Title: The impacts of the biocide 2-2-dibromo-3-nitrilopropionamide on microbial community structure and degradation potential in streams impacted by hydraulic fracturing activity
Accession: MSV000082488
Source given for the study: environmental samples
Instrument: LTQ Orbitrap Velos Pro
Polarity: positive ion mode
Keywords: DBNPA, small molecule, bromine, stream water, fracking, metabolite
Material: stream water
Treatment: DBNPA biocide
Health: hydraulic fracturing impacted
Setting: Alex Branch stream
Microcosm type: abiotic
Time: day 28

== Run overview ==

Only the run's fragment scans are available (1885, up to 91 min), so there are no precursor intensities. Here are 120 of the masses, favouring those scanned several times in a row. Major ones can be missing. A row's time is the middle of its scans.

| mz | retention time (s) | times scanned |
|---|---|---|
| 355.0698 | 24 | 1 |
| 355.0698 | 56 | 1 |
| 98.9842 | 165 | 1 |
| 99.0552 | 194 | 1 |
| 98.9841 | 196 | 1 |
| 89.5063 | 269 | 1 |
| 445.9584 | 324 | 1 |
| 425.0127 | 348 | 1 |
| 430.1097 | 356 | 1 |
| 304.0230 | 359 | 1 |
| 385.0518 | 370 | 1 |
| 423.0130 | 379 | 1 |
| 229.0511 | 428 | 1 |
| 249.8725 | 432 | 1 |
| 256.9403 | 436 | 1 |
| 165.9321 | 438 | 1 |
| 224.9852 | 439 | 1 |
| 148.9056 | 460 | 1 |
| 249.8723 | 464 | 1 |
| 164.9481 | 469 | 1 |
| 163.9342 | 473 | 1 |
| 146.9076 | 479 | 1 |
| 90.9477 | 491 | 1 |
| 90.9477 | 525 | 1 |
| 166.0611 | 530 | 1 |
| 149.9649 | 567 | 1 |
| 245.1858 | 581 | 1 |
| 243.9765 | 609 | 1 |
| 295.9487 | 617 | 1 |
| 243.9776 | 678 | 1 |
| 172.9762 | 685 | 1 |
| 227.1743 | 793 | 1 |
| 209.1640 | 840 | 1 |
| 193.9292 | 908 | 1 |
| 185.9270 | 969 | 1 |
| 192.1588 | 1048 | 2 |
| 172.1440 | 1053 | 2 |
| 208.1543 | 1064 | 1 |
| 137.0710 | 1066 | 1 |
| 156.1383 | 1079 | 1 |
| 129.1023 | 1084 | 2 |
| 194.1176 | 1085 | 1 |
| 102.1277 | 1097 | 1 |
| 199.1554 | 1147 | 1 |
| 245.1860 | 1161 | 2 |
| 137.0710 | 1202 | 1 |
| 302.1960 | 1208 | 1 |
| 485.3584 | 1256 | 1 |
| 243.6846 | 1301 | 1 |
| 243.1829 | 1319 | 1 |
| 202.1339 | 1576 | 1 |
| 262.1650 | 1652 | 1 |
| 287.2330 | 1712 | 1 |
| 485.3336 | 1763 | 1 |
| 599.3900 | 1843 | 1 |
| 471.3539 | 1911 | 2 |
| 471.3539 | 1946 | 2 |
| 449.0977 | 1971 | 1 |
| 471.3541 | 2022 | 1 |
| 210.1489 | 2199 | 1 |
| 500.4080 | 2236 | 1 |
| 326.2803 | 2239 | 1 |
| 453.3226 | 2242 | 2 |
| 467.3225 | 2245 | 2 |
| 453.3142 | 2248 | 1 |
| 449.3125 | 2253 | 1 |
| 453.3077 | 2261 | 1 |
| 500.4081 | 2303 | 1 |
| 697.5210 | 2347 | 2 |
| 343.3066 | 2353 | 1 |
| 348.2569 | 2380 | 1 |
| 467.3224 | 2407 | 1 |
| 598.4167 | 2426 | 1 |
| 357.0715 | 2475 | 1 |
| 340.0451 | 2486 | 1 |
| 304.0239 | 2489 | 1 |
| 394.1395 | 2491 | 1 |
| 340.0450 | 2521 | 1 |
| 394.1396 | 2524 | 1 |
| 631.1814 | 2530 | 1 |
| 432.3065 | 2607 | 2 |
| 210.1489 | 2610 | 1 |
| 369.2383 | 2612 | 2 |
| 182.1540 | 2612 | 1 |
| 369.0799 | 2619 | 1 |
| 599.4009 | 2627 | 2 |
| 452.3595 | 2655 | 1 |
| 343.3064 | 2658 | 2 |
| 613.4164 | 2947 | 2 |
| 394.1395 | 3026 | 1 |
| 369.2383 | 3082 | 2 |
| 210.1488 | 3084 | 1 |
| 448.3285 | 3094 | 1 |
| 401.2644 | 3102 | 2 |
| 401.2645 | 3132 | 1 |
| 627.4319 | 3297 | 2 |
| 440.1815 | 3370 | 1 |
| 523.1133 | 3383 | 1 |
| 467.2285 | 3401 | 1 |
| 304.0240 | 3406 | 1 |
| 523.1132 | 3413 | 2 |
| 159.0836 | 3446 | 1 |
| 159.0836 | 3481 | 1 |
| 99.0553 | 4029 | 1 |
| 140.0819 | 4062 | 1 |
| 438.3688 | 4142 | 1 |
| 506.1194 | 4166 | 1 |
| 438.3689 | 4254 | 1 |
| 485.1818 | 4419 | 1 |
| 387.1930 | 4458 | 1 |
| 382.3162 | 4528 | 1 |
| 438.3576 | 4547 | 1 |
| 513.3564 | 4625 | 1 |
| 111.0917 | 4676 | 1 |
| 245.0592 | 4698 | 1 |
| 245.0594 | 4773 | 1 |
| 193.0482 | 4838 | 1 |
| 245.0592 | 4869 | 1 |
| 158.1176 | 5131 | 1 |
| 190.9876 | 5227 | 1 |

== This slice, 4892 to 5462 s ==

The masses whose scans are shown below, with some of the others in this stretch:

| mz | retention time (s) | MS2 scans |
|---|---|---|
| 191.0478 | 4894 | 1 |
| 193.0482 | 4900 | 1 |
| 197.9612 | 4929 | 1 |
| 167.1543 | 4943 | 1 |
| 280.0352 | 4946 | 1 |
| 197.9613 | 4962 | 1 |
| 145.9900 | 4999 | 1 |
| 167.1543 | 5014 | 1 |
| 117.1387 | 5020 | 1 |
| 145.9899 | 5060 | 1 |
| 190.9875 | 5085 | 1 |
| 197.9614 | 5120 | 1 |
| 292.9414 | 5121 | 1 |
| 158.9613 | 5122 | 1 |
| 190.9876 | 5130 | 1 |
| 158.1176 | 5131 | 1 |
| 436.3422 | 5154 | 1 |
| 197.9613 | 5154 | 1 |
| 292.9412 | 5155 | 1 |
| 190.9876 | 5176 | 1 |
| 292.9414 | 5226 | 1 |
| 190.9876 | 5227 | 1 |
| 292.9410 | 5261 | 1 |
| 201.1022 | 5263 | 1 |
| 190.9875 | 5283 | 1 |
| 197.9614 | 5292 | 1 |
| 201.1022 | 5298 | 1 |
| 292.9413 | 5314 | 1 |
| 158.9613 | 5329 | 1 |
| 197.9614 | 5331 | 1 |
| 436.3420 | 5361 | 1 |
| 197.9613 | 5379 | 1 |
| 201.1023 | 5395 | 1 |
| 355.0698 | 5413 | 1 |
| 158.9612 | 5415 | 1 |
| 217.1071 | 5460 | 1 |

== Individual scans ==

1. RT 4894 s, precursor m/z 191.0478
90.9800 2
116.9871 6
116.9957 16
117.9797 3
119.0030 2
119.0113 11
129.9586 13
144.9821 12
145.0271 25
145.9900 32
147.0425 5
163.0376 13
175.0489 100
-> Reads as metal adduct ion. Confidence 0.59.

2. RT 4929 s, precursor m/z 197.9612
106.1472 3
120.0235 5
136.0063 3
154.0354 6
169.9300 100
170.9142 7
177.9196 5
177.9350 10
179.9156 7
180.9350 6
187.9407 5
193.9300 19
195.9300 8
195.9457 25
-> Reads as inorganic or metal-containing ion. Confidence 0.80.

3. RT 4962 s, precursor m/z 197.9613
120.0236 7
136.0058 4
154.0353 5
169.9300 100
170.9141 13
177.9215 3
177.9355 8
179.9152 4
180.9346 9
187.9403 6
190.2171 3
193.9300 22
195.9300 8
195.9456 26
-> Reads as inorganic or metal-containing ion. Confidence 0.80.

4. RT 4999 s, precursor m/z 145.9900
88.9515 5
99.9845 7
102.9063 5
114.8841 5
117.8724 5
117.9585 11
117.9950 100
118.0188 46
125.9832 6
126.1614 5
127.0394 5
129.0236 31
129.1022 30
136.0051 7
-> Losses from the precursor: CO to 117.9950, C2H4 to 117.9585. No confident formula. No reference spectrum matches.

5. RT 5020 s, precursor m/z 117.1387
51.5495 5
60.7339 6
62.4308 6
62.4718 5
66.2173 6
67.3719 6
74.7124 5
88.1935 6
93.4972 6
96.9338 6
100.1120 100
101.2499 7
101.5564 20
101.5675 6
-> Likely formula C6H16N2 ([M+H]+, ion C6H17N2+). Confidence 0.98. Likely class: Organonitrogen compounds.
Structure candidates for C6H16N2 [M+H]+, most likely first: 1,6-Hexanediamine, NCCCCCCN, p=0.29; 2-propan-2-ylpropane-1,3-diamine, CC(C)C(CN)CN, p=0.07; N',N'-diethylethane-1,2-diamine, CCN(CC)CCN, p=0.05; other, p=0.59
Assigned peaks: 100.1120 C6H14N+

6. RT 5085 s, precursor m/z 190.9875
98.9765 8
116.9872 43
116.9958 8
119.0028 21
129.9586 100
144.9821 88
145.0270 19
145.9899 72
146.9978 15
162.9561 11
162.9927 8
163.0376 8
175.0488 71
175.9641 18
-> Probably not a sample metabolite as such: iron adduct ion, FeC4H9NO4+. Confidence 0.97.

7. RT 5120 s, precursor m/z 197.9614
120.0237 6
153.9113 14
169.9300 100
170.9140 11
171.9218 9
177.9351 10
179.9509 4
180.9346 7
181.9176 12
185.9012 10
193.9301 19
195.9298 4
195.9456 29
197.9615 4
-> Reads as inorganic or metal-containing ion. Confidence 0.80.

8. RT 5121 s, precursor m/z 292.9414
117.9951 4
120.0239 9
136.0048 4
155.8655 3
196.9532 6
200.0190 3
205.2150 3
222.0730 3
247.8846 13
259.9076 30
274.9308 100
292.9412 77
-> Reads as inorganic or metal-containing ion. Confidence 0.80.

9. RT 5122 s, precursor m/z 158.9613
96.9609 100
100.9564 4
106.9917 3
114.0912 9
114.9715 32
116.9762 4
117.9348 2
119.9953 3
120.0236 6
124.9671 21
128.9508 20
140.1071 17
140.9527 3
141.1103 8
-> Reads as salt cluster ion. Confidence 0.80.

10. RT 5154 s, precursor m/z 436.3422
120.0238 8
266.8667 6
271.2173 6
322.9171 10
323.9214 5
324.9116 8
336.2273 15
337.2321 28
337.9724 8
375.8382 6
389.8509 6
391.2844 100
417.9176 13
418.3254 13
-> Tentative composition C26H46NO4+. Confidence 0.69.
Assigned peaks: 336.2273 C20H32O4+•; 391.2844 C24H39O4+

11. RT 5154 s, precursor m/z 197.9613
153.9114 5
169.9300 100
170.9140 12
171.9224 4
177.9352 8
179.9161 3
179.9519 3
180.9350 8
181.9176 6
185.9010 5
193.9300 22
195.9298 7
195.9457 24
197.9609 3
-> Reads as inorganic or metal-containing ion. Confidence 0.80.

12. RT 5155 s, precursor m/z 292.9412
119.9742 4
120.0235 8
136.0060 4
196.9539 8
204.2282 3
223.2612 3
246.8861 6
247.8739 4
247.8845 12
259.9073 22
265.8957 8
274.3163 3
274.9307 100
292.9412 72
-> Reads as inorganic or metal-containing ion. Confidence 0.80.

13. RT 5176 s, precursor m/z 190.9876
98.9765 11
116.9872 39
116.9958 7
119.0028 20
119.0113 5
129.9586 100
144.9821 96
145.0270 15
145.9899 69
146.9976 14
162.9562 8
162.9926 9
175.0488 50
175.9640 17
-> Probably not a sample metabolite as such: iron adduct ion, FeC4H9NO4+. Confidence 0.97.

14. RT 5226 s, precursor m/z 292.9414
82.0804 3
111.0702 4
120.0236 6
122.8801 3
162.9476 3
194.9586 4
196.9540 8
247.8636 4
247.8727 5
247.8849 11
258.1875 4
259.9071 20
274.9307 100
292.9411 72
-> Reads as inorganic or metal-containing ion. Confidence 0.80.

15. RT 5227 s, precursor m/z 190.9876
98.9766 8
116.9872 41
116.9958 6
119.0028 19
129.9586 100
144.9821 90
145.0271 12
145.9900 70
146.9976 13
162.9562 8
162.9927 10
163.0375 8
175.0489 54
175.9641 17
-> Probably not a sample metabolite as such: iron adduct ion, FeC4H9NO4+. Confidence 0.97.

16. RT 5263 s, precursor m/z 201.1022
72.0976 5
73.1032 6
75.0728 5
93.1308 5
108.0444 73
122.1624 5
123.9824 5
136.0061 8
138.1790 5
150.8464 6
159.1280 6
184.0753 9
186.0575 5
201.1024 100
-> [M+H]+ of C12H12N2O; best candidate, uncertain: 4,4`-Oxydianiline, Nc1ccc(Oc2ccc(N)cc2)cc1. Confidence 0.54. Likely class: Benzene and substituted derivatives.
Structure candidates for C12H12N2O [M+H]+, most likely first: 4,4`-Oxydianiline, Nc1ccc(Oc2ccc(N)cc2)cc1, p=0.54; other, p=0.46
Assigned peaks: 108.0444 C6H6NO+; 184.0753 C12H10NO+; 201.1024 C12H13N2O+ (precursor)

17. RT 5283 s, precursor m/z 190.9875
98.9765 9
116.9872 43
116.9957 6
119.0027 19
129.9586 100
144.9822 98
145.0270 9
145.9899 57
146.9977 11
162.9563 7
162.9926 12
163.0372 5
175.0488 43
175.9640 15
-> Probably not a sample metabolite as such: iron adduct ion, FeC4H9NO4+. Confidence 0.97.

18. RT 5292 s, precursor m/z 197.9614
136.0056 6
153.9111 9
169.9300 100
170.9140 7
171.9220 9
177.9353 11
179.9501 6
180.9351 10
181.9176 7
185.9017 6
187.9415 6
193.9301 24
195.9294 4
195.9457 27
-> Reads as inorganic or metal-containing ion. Confidence 0.80.

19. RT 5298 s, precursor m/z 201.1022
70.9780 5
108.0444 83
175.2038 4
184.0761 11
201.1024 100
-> [M+H]+ of C12H12N2O; best candidate, uncertain: 4,4`-Oxydianiline, Nc1ccc(Oc2ccc(N)cc2)cc1. Confidence 0.60. Likely class: Benzene and substituted derivatives.
Structure candidates for C12H12N2O [M+H]+, most likely first: 4,4`-Oxydianiline, Nc1ccc(Oc2ccc(N)cc2)cc1, p=0.60; other, p=0.40
Assigned peaks: 108.0444 C6H6NO+; 184.0761 C12H10NO+; 201.1024 C12H13N2O+ (precursor)

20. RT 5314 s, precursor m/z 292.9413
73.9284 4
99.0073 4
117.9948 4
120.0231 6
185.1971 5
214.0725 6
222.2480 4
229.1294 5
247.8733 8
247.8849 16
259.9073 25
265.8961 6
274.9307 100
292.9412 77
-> Reads as inorganic or metal-containing ion. Confidence 0.80.

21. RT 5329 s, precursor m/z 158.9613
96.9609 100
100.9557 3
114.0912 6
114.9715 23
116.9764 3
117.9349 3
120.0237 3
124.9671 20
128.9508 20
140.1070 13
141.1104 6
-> Reads as salt cluster ion. Confidence 0.80.

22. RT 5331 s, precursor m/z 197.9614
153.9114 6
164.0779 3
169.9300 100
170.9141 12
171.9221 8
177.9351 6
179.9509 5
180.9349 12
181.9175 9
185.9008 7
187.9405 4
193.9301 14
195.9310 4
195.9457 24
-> Reads as inorganic or metal-containing ion. Confidence 0.80.

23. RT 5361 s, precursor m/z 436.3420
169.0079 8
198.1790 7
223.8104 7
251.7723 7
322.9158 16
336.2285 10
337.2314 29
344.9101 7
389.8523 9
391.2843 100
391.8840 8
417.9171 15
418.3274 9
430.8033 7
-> Tentative composition C26H46NO4+. Confidence 0.68.
Assigned peaks: 391.2843 C24H39O4+

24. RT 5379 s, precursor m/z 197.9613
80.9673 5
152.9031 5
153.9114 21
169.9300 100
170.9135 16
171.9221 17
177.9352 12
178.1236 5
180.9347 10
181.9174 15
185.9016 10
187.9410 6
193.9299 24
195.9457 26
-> Reads as inorganic or metal-containing ion. Confidence 0.80.

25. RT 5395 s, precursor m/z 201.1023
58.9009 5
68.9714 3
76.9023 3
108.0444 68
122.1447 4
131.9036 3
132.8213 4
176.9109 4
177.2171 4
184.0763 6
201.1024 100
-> [M+H]+ of C12H12N2O; best candidate, uncertain: 4,4`-Oxydianiline, Nc1ccc(Oc2ccc(N)cc2)cc1. Confidence 0.64. Likely class: Benzene and substituted derivatives.
Structure candidates for C12H12N2O [M+H]+, most likely first: 4,4`-Oxydianiline, Nc1ccc(Oc2ccc(N)cc2)cc1, p=0.64; other, p=0.36
Assigned peaks: 108.0444 C6H6NO+; 184.0763 C12H10NO+; 201.1024 C12H13N2O+ (precursor)

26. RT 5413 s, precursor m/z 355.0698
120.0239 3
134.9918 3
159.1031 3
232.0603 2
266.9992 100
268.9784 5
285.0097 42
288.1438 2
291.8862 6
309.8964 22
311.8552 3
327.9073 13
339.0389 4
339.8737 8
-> Reads as siloxane background ion. Confidence 0.95.

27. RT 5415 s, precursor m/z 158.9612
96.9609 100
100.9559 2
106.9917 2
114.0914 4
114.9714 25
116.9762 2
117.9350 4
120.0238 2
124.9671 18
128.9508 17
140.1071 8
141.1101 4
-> Reads as inorganic or metal-containing ion. Confidence 0.80.

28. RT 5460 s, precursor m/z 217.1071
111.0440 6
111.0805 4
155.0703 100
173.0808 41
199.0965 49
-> Tentative composition C10H17O5+. This spectrum alone may not be enough to confirm it. Confidence 0.80.
Structure candidates, most likely first: bis(2-hydroxyethyl) hexanedioate, O=C(CCCCC(=O)OCCO)OCCO as [M+H-H2O]+, p=0.10; Lactone G (AA-DEG), O=C1CCCCC(=O)OCCOCCO1 as [M+H]+, p=0.10; 6-[2-(2-hydroxyethoxy)ethoxy]-6-oxohexanoic acid, O=C(O)CCCCC(=O)OCCOCCO as [M+H-H2O]+, p=0.07; other, p=0.73
Assigned peaks: 111.0440 C6H7O2+; 155.0703 C8H11O3+; 173.0808 C8H13O4+; 199.0965 C10H15O4+

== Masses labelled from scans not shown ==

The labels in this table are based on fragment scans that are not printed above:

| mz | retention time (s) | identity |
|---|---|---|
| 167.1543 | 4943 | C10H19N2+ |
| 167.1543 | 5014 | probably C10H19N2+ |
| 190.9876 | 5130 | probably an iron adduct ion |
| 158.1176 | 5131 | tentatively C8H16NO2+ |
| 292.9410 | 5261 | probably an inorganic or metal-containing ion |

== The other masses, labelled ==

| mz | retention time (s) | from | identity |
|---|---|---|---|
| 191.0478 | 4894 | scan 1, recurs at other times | probably a metal adduct ion (perhaps background, or a peak's tail) |
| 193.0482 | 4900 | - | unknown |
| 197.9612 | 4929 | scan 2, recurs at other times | probably an inorganic or metal-containing ion (perhaps background, or a peak's tail) |
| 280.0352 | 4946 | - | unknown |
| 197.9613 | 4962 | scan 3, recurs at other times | probably an inorganic or metal-containing ion (perhaps background, or a peak's tail) |
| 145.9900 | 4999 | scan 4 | unknown |
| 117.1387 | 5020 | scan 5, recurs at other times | probably C6H16N2 [M+H]+ (perhaps background, or a peak's tail) |
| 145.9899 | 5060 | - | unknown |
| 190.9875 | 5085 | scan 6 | probably an iron adduct ion |
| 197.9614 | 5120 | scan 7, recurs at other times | probably an inorganic or metal-containing ion (perhaps background, or a peak's tail) |
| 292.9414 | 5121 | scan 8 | probably an inorganic or metal-containing ion |
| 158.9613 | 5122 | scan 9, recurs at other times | probably a salt cluster ion (perhaps background, or a peak's tail) |
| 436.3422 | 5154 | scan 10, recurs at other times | tentatively C26H46NO4+ (perhaps background, or a peak's tail) |
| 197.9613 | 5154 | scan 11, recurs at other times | probably an inorganic or metal-containing ion (perhaps background, or a peak's tail) |
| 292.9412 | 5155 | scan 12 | probably an inorganic or metal-containing ion |
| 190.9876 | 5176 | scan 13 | probably an iron adduct ion |
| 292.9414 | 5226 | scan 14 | probably an inorganic or metal-containing ion |
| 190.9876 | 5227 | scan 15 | probably an iron adduct ion |
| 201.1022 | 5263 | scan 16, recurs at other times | tentatively 4,4`-Oxydianiline, C12H12N2O [M+H]+, usually a lab contaminant (perhaps background, or a peak's tail) |
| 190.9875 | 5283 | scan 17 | probably an iron adduct ion |
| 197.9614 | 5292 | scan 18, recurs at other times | probably an inorganic or metal-containing ion (perhaps background, or a peak's tail) |
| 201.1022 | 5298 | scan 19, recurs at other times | tentatively 4,4`-Oxydianiline, C12H12N2O [M+H]+, usually a lab contaminant (perhaps background, or a peak's tail) |
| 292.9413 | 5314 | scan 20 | probably an inorganic or metal-containing ion |
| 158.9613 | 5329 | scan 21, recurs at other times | probably a salt cluster ion (perhaps background, or a peak's tail) |
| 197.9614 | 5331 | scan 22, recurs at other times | probably an inorganic or metal-containing ion (perhaps background, or a peak's tail) |
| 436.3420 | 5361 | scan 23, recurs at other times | tentatively C26H46NO4+ (perhaps background, or a peak's tail) |
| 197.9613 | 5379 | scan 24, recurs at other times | probably an inorganic or metal-containing ion (perhaps background, or a peak's tail) |
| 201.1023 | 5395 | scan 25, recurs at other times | tentatively 4,4`-Oxydianiline, C12H12N2O [M+H]+, usually a lab contaminant (perhaps background, or a peak's tail) |
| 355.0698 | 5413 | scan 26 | probably a siloxane background ion |
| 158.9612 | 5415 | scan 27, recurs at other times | probably an inorganic or metal-containing ion (perhaps background, or a peak's tail) |
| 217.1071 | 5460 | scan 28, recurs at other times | tentatively C10H17O5+ (perhaps background, or a peak's tail) |